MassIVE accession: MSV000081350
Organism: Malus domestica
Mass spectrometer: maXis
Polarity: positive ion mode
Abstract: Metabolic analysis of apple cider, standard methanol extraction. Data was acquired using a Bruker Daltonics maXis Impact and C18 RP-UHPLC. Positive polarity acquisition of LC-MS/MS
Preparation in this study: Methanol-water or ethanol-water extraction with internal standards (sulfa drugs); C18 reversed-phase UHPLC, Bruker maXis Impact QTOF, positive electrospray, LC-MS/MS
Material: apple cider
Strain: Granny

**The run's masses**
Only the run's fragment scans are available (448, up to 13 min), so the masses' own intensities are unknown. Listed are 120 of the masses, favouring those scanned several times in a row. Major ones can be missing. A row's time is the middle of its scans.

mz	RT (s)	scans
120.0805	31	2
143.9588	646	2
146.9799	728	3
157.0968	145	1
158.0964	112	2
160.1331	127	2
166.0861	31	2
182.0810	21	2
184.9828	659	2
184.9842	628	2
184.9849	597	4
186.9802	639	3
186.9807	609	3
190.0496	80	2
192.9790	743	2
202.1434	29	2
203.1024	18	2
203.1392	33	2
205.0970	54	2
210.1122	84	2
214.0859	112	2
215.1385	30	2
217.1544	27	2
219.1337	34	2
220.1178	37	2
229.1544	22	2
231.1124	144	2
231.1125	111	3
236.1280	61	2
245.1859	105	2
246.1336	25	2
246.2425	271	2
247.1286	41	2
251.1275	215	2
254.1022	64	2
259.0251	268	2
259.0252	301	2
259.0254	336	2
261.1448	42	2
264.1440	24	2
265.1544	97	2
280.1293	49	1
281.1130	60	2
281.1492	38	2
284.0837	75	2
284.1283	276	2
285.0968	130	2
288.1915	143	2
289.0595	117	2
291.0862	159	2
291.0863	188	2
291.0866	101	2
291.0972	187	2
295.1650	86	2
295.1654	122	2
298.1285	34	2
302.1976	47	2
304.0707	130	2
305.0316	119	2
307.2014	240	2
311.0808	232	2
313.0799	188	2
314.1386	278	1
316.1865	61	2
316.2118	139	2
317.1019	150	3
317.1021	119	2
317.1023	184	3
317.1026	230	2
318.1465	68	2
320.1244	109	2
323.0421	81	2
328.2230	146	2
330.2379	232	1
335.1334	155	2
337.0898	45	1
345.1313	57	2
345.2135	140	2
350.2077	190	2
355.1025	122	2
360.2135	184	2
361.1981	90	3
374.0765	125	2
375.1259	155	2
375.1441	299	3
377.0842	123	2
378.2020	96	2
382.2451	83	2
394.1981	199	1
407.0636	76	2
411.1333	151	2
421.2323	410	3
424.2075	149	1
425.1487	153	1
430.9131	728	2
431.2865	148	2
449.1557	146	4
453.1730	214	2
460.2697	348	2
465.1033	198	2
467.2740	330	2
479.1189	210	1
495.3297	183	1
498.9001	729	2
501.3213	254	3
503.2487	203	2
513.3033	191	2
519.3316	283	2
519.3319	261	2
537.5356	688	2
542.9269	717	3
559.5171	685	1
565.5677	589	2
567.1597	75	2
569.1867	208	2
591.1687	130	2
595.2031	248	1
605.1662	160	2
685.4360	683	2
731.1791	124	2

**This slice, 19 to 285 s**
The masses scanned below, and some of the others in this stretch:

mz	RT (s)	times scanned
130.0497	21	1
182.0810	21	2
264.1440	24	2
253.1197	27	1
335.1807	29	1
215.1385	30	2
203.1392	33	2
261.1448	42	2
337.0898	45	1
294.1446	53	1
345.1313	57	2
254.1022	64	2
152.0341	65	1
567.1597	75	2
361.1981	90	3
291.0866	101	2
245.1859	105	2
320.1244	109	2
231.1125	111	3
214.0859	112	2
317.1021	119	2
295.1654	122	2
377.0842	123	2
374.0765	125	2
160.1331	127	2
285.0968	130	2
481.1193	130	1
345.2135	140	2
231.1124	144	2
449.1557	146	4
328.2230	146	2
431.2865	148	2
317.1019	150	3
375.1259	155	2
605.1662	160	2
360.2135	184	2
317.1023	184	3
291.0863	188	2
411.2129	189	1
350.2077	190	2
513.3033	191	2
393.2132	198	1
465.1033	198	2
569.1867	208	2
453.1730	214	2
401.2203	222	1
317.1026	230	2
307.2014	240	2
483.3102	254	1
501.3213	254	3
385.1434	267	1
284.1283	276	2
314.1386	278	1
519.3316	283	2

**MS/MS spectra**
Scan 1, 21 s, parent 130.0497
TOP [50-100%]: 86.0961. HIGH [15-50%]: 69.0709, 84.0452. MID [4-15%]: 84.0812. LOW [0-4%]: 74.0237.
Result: Ion formula probably C5H8NO3+. Some main peaks are unassigned, so the spectrum may be mixed.

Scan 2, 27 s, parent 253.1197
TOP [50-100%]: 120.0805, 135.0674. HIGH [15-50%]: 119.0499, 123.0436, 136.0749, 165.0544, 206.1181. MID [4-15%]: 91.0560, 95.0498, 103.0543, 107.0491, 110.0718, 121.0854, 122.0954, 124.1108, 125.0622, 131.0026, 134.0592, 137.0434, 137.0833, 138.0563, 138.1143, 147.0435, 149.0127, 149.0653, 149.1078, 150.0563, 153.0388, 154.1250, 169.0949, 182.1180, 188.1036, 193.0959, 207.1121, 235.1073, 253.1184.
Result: Small ions: 120.0805 C8H10N+, 107.0491 C7H7O+, 103.0543 C8H7+. Often a marker: 120.0805 (phenylalanine immonium); isomers are possible. No formula scored well. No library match.

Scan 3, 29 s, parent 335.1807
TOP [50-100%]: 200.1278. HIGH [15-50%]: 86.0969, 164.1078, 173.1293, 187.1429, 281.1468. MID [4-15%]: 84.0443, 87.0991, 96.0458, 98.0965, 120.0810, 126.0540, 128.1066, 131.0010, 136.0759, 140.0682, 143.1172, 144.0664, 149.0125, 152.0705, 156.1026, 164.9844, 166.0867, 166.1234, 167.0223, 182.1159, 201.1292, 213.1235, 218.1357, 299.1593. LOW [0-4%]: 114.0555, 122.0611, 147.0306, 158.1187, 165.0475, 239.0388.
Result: Candidate ion formulas, none certain: C14H27N2O7+, score 0.62. The first would be C14H26N2O7 as [M+H]+. Assuming C14H27N2O7+: fragment formulas: 299.1593 C14H23N2O5+, 213.1235 C10H17N2O3+, 200.1278 C10H18NO3+, 187.1429 C9H19N2O2+, 166.1234 C10H16NO+, 166.0867 C9H12NO2+, 164.1078 C10H14NO+, 156.1026 C8H14NO2+, 152.0705 C8H10NO2+, 143.1172 C7H15N2O+, 136.0759 C8H10NO+, 128.1066 C7H14NO+, 126.0540 C6H8NO2+, 120.0810 C8H10N+, 98.0965 C6H12N+, 86.0969 C5H12N+, 84.0443 C4H6NO+. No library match.

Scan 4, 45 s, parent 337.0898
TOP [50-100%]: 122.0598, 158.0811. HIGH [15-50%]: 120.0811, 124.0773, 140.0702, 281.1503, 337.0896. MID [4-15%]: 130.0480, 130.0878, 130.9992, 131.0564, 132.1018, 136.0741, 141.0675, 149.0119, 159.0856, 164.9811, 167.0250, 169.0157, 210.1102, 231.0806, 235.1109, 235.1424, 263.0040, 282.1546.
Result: Small ions: 158.0811 C7H12NO3+, 140.0702 C7H10NO2+, 132.1018 C6H14NO2+, 122.0598 C7H8NO+, 120.0811 C8H10N+. Often a marker: 120.0811 (phenylalanine immonium); isomers are possible. No formula scored well. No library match.

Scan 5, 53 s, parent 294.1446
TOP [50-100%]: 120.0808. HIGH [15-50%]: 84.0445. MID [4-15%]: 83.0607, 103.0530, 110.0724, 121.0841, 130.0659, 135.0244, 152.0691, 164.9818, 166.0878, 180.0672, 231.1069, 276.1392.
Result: Likely Gln-Phe, NC(=O)CCC(N)C(=O)NC(Cc1ccccc1)C(=O)O or a close isomer (C14H19N3O4, [M+H]+). Likely class: Carboxylic acids and derivatives.
Fragment ions:
  130.0659: C9H8N+
  120.0808: C8H10N+
  84.0445: C4H6NO+
  83.0607: C4H7N2+

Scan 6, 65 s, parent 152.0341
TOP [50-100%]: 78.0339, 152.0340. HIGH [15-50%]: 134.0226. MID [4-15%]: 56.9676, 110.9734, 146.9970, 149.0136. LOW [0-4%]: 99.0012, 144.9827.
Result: Neutral losses: H2O to 134.0226, C2H2O3 to 78.0339. Candidate ion formulas, none certain: C7H6NO3+, score 0.91. The first would be C7H5NO3 as [M+H]+. Assuming C7H6NO3+: fragment formulas: 134.0226 C7H4NO2+, 78.0339 C5H4N+. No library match.

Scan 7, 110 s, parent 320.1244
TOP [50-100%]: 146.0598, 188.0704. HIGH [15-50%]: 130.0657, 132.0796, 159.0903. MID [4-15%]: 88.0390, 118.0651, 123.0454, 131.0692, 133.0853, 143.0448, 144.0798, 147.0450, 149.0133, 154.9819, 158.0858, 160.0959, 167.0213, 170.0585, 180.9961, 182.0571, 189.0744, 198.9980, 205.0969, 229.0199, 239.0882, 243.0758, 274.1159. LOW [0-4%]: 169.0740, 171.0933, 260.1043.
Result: [M+H]+ of C15H17N3O5; a weak lead is aspartyltryptophan, NC(CC(=O)O)C(=O)NC(Cc1c[nH]c2ccccc12)C(=O)O or something close to it.
Fragment ions:
  243.0758: C13H11N2O3+
  205.0969: C11H13N2O2+
  188.0704: C11H10NO2+
  146.0598: C9H8NO+
  144.0798: C10H10N+
  143.0448: C5H7N2O3+
  130.0657: C9H8N+
  118.0651: C8H8N+
  88.0390: C3H6NO2+

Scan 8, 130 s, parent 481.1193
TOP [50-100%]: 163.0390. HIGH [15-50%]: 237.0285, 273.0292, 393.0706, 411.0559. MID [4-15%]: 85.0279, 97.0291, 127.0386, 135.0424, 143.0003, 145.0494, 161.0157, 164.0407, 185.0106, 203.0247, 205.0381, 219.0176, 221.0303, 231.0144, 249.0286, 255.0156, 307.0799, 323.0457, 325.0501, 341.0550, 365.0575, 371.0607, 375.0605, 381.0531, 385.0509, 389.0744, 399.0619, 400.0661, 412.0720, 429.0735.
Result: Small ions: 145.0494 C6H9O4+, 127.0386 C6H7O3+, 85.0279 C4H5O2+. No formula scored well. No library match.

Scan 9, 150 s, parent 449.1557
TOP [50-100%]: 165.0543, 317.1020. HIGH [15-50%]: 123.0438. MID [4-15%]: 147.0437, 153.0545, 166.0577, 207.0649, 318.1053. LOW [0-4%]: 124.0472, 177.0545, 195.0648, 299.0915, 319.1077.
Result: Candidate ion formulas, none certain: C21H25N2O9+, score 0.83. The first would be C21H24N2O9 as [M+H]+. Assuming C21H25N2O9+: assigned ions: 317.1020 C17H17O6+, 207.0649 C11H11O4+, 165.0543 C9H9O3+, 153.0545 C8H9O3+, 147.0437 C9H7O2+, 123.0438 C7H7O2+. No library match.

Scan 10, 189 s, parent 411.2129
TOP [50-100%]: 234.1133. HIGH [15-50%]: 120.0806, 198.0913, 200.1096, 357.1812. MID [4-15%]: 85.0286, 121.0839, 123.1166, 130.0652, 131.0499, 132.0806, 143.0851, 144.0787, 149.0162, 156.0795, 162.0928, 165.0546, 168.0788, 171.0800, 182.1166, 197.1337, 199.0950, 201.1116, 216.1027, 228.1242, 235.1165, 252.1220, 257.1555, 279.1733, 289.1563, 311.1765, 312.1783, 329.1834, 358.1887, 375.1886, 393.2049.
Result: Ion formula probably C20H31N2O7+. This scan alone may not settle the call.

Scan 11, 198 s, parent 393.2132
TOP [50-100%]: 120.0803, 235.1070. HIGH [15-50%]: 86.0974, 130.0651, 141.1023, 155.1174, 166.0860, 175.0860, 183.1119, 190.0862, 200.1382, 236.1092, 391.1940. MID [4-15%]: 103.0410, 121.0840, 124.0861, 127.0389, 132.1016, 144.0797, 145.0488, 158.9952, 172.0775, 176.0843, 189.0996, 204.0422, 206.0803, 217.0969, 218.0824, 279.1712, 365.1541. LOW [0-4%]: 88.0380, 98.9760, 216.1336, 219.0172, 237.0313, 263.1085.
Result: [M+H]+ of C19H28N4O5; a weak lead is Leu-Asn-Phe, CC(C)CC(N)C(=O)NC(CC(N)=O)C(=O)NC(Cc1ccccc1)C(=O)O or something close to it. Likely class: Polypeptides.
Fragment ions:
  235.1070: C12H15N2O3+
  217.0969: C12H13N2O2+
  206.0803: C11H12NO3+
  200.1382: C9H18N3O2+
  190.0862: C11H12NO2+
  183.1119: C9H15N2O2+
  175.0860: C10H11N2O+
  166.0860: C9H12NO2+
  155.1174: C8H15N2O+
  145.0488: C6H9O4+
  144.0797: C10H10N+
  141.1023: C7H13N2O+
  132.1016: C6H14NO2+
  130.0651: C9H8N+
  127.0389: C6H7O3+
  124.0861: C6H10N3+
  120.0803: C8H10N+

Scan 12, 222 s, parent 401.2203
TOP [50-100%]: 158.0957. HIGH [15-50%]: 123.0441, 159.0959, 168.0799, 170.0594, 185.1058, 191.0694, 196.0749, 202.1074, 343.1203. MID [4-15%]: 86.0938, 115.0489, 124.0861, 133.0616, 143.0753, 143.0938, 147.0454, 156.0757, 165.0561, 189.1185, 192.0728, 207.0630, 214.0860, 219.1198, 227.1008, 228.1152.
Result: Ion C21H29N4O4+, likely [M+H]+ of C21H28N4O4; structure open.
Fragment ions:
  214.0860: C13H12NO2+
  202.1074: C9H16NO4+
  196.0749: C13H10NO+
  191.0694: C11H11O3+
  170.0594: C11H8NO+
  168.0799: C12H10N+
  165.0561: C12H7N+•
  158.0957: C11H12N+
  156.0757: C6H10N3O2+
  133.0616: C4H9N2O3+
  124.0861: C6H10N3+
  123.0441: C7H7O2+

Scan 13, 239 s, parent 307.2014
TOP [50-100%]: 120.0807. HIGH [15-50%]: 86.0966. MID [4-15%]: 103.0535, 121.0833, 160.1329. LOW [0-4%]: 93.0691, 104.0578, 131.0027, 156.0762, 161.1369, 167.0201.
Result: Ion C17H27N2O3+, likely [M+H]+ of C17H26N2O3; structure open.
Ranked candidates for C17H26N2O3 [M+H]+:
  20% CCOC(=O)C(CC(C)C)NC(=O)C(N)Cc1ccccc1 (in silico)
  80% not listed
Fragment ions:
  160.1329: C8H18NO2+
  120.0807: C8H10N+
  103.0535: C8H7+
  86.0966: C5H12N+

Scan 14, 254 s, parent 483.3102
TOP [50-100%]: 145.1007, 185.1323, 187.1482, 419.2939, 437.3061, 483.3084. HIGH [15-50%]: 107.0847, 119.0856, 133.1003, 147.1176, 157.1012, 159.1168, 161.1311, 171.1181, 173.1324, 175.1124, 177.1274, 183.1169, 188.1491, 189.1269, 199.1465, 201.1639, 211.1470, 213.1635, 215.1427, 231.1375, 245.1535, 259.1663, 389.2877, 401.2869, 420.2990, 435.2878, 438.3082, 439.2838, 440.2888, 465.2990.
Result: Ion formula C30H43O5+; adduct and structure open.
Fragment ions:
  483.3084: precursor
  465.2990: C30H41O4+
  439.2838: C28H39O4+
  437.3061: C29H41O3+
  435.2878: C29H39O3+
  419.2939: C29H39O2+
  245.1535: C16H21O2+
  231.1375: C15H19O2+
  215.1427: C15H19O+
  213.1635: C16H21+
  211.1470: C16H19+
  201.1639: C15H21+
  189.1269: C13H17O+
  187.1482: C14H19+
  185.1323: C14H17+
  183.1169: C14H15+
  177.1274: C12H17O+
  175.1124: C12H15O+
  173.1324: C13H17+
  159.1168: C12H15+
  157.1012: C12H13+
  147.1176: C11H15+
  145.1007: C11H13+
  133.1003: C10H13+
  119.0856: C9H11+
  107.0847: C8H11+

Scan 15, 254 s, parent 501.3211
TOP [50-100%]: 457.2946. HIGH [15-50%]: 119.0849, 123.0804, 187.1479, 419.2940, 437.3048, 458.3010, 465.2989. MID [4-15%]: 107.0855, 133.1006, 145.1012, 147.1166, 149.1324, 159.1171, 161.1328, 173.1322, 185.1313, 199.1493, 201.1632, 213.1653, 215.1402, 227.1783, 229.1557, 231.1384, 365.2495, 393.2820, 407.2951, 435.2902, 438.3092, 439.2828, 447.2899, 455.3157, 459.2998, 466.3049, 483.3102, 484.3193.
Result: Ion formula C30H45O6+; adduct and structure open.
Fragment ions:
  483.3102: C30H43O5+
  465.2989: C30H41O4+
  457.2946: C28H41O5+
  455.3157: C29H43O4+
  447.2899: C30H39O3+
  439.2828: C28H39O4+
  437.3048: C29H41O3+
  435.2902: C29H39O3+
  419.2940: C29H39O2+
  407.2951: C28H39O2+
  231.1384: C15H19O2+
  227.1783: C17H23+
  201.1632: C15H21+
  187.1479: C14H19+
  185.1313: C14H17+
  173.1322: C13H17+
  161.1328: C12H17+
  159.1171: C12H15+
  149.1324: C11H17+
  147.1166: C11H15+
  145.1012: C11H13+
  133.1006: C10H13+
  123.0804: C8H11O+
  119.0849: C9H11+
  107.0855: C8H11+

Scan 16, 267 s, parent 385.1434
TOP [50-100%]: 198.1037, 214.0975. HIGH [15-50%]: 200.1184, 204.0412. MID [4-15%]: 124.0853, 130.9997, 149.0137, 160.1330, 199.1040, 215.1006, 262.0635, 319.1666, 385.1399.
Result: Ion C18H21N6O2S+, likely [M+H]+ of C18H20N6O2S; structure open.
Ranked candidates for C18H20N6O2S [M+H]+:
  23% Cc1cc(C)nc(Nc2ccc(S(=O)(=O)Nc3nc(C)cc(C)n3)cc2)n1 (in silico)
  77% not listed
Fragment ions:
  385.1399: precursor
  319.1666: C18H19N6+
  262.0635: C12H12N3O2S+
  214.0975: C12H12N3O+
  200.1184: C12H14N3+
  198.1037: C14H14O+•

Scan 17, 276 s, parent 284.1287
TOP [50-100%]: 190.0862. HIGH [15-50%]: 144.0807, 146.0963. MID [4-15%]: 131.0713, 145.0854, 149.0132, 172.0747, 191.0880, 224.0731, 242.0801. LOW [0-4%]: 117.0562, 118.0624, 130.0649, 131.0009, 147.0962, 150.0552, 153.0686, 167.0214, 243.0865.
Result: Ion C17H18NO3+, likely [M+H]+ of C17H17NO3; structure open.
Fragment ions:
  242.0801: C14H12NO3+
  190.0862: C11H12NO2+
  172.0747: C11H10NO+
  146.0963: C10H12N+
  144.0807: C10H10N+

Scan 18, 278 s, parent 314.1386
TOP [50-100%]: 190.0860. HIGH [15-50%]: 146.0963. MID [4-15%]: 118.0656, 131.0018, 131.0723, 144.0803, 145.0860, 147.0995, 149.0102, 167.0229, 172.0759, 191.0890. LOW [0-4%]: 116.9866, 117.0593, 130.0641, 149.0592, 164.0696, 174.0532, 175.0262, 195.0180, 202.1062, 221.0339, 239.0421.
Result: Ion formula C18H20NO4+; adduct and structure open.
Fragment ions:
  190.0860: C11H12NO2+
  172.0759: C11H10NO+
  146.0963: C10H12N+
  144.0803: C10H10N+
  131.0723: C9H9N+•
  118.0656: C8H8N+

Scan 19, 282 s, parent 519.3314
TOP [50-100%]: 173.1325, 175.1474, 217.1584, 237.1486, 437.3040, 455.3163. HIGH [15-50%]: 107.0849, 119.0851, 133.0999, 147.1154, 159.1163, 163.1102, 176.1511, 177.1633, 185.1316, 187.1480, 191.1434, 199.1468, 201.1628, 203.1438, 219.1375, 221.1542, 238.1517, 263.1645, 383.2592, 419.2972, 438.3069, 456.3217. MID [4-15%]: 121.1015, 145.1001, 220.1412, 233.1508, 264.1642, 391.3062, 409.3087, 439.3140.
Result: Ion C30H47O7+, likely [M+H]+ of C30H46O7; structure open.
Fragment ions:
  455.3163: C29H43O4+
  437.3040: C29H41O3+
  409.3087: C28H41O2+
  383.2592: C25H35O3+
  263.1645: C16H23O3+
  237.1486: C14H21O3+
  221.1542: C14H21O2+
  219.1375: C14H19O2+
  217.1584: C15H21O+
  201.1628: C15H21+
  191.1434: C13H19O+
  187.1480: C14H19+
  185.1316: C14H17+
  177.1633: C13H21+
  175.1474: C13H19+
  173.1325: C13H17+
  159.1163: C12H15+
  145.1001: C11H13+
  121.1015: C9H13+
  119.0851: C9H11+
  107.0849: C8H11+

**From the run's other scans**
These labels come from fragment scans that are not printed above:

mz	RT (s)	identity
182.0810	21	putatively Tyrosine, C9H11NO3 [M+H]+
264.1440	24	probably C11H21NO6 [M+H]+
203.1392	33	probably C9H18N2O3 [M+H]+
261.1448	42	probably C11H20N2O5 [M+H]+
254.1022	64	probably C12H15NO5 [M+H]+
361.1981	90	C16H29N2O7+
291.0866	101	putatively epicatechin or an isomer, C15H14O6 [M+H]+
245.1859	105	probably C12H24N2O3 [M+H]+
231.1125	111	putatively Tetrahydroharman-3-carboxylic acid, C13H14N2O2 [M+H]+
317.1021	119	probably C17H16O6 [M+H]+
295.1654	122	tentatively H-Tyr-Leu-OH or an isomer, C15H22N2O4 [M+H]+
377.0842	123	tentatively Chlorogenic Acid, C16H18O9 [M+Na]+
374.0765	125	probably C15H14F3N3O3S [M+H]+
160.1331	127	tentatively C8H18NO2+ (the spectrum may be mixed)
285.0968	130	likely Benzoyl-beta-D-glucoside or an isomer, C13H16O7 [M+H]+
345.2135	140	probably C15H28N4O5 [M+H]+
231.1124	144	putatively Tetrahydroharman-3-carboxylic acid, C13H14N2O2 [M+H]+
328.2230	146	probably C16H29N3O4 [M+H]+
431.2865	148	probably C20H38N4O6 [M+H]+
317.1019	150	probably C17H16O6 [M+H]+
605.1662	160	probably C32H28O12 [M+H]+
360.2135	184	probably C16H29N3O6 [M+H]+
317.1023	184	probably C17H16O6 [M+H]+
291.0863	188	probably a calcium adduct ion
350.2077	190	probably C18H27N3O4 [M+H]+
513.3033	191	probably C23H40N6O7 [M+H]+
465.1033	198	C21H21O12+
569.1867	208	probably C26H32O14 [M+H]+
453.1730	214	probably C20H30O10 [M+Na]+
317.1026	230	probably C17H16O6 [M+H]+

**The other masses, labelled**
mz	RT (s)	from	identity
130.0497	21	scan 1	tentatively C5H8NO3+ (the spectrum may be mixed)
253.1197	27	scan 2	unassigned
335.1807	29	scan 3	unassigned
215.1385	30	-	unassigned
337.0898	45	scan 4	unassigned
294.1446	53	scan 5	likely Gln-Phe or an isomer, C14H19N3O4 [M+H]+
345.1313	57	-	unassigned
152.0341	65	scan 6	unassigned
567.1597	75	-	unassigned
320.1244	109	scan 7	tentatively aspartyltryptophan or an isomer, C15H17N3O5 [M+H]+
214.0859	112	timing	probably [M+H-NH3]+ of the molecule that gives 231.1125 (putatively Tetrahydroharman-3-carboxylic acid)
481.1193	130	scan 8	unassigned
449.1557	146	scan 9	unassigned
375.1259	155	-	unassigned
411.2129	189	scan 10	tentatively C20H31N2O7+
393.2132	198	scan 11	tentatively Leu-Asn-Phe or an isomer, C19H28N4O5 [M+H]+
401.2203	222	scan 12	probably C21H28N4O4 [M+H]+
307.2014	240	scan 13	probably C17H26N2O3 [M+H]+
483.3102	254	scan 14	C30H43O5+
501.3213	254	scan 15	C30H45O6+
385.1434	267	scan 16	probably C18H20N6O2S [M+H]+
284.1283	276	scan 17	probably C17H17NO3 [M+H]+
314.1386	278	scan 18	C18H20NO4+
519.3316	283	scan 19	probably C30H46O7 [M+H]+

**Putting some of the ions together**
- At 111 s, 2 masses probably come from one molecule, putatively Tetrahydroharman-3-carboxylic acid (C13H14N2O2): 231.1125 [M+H]+ and 214.0859 [M+H-NH3]+.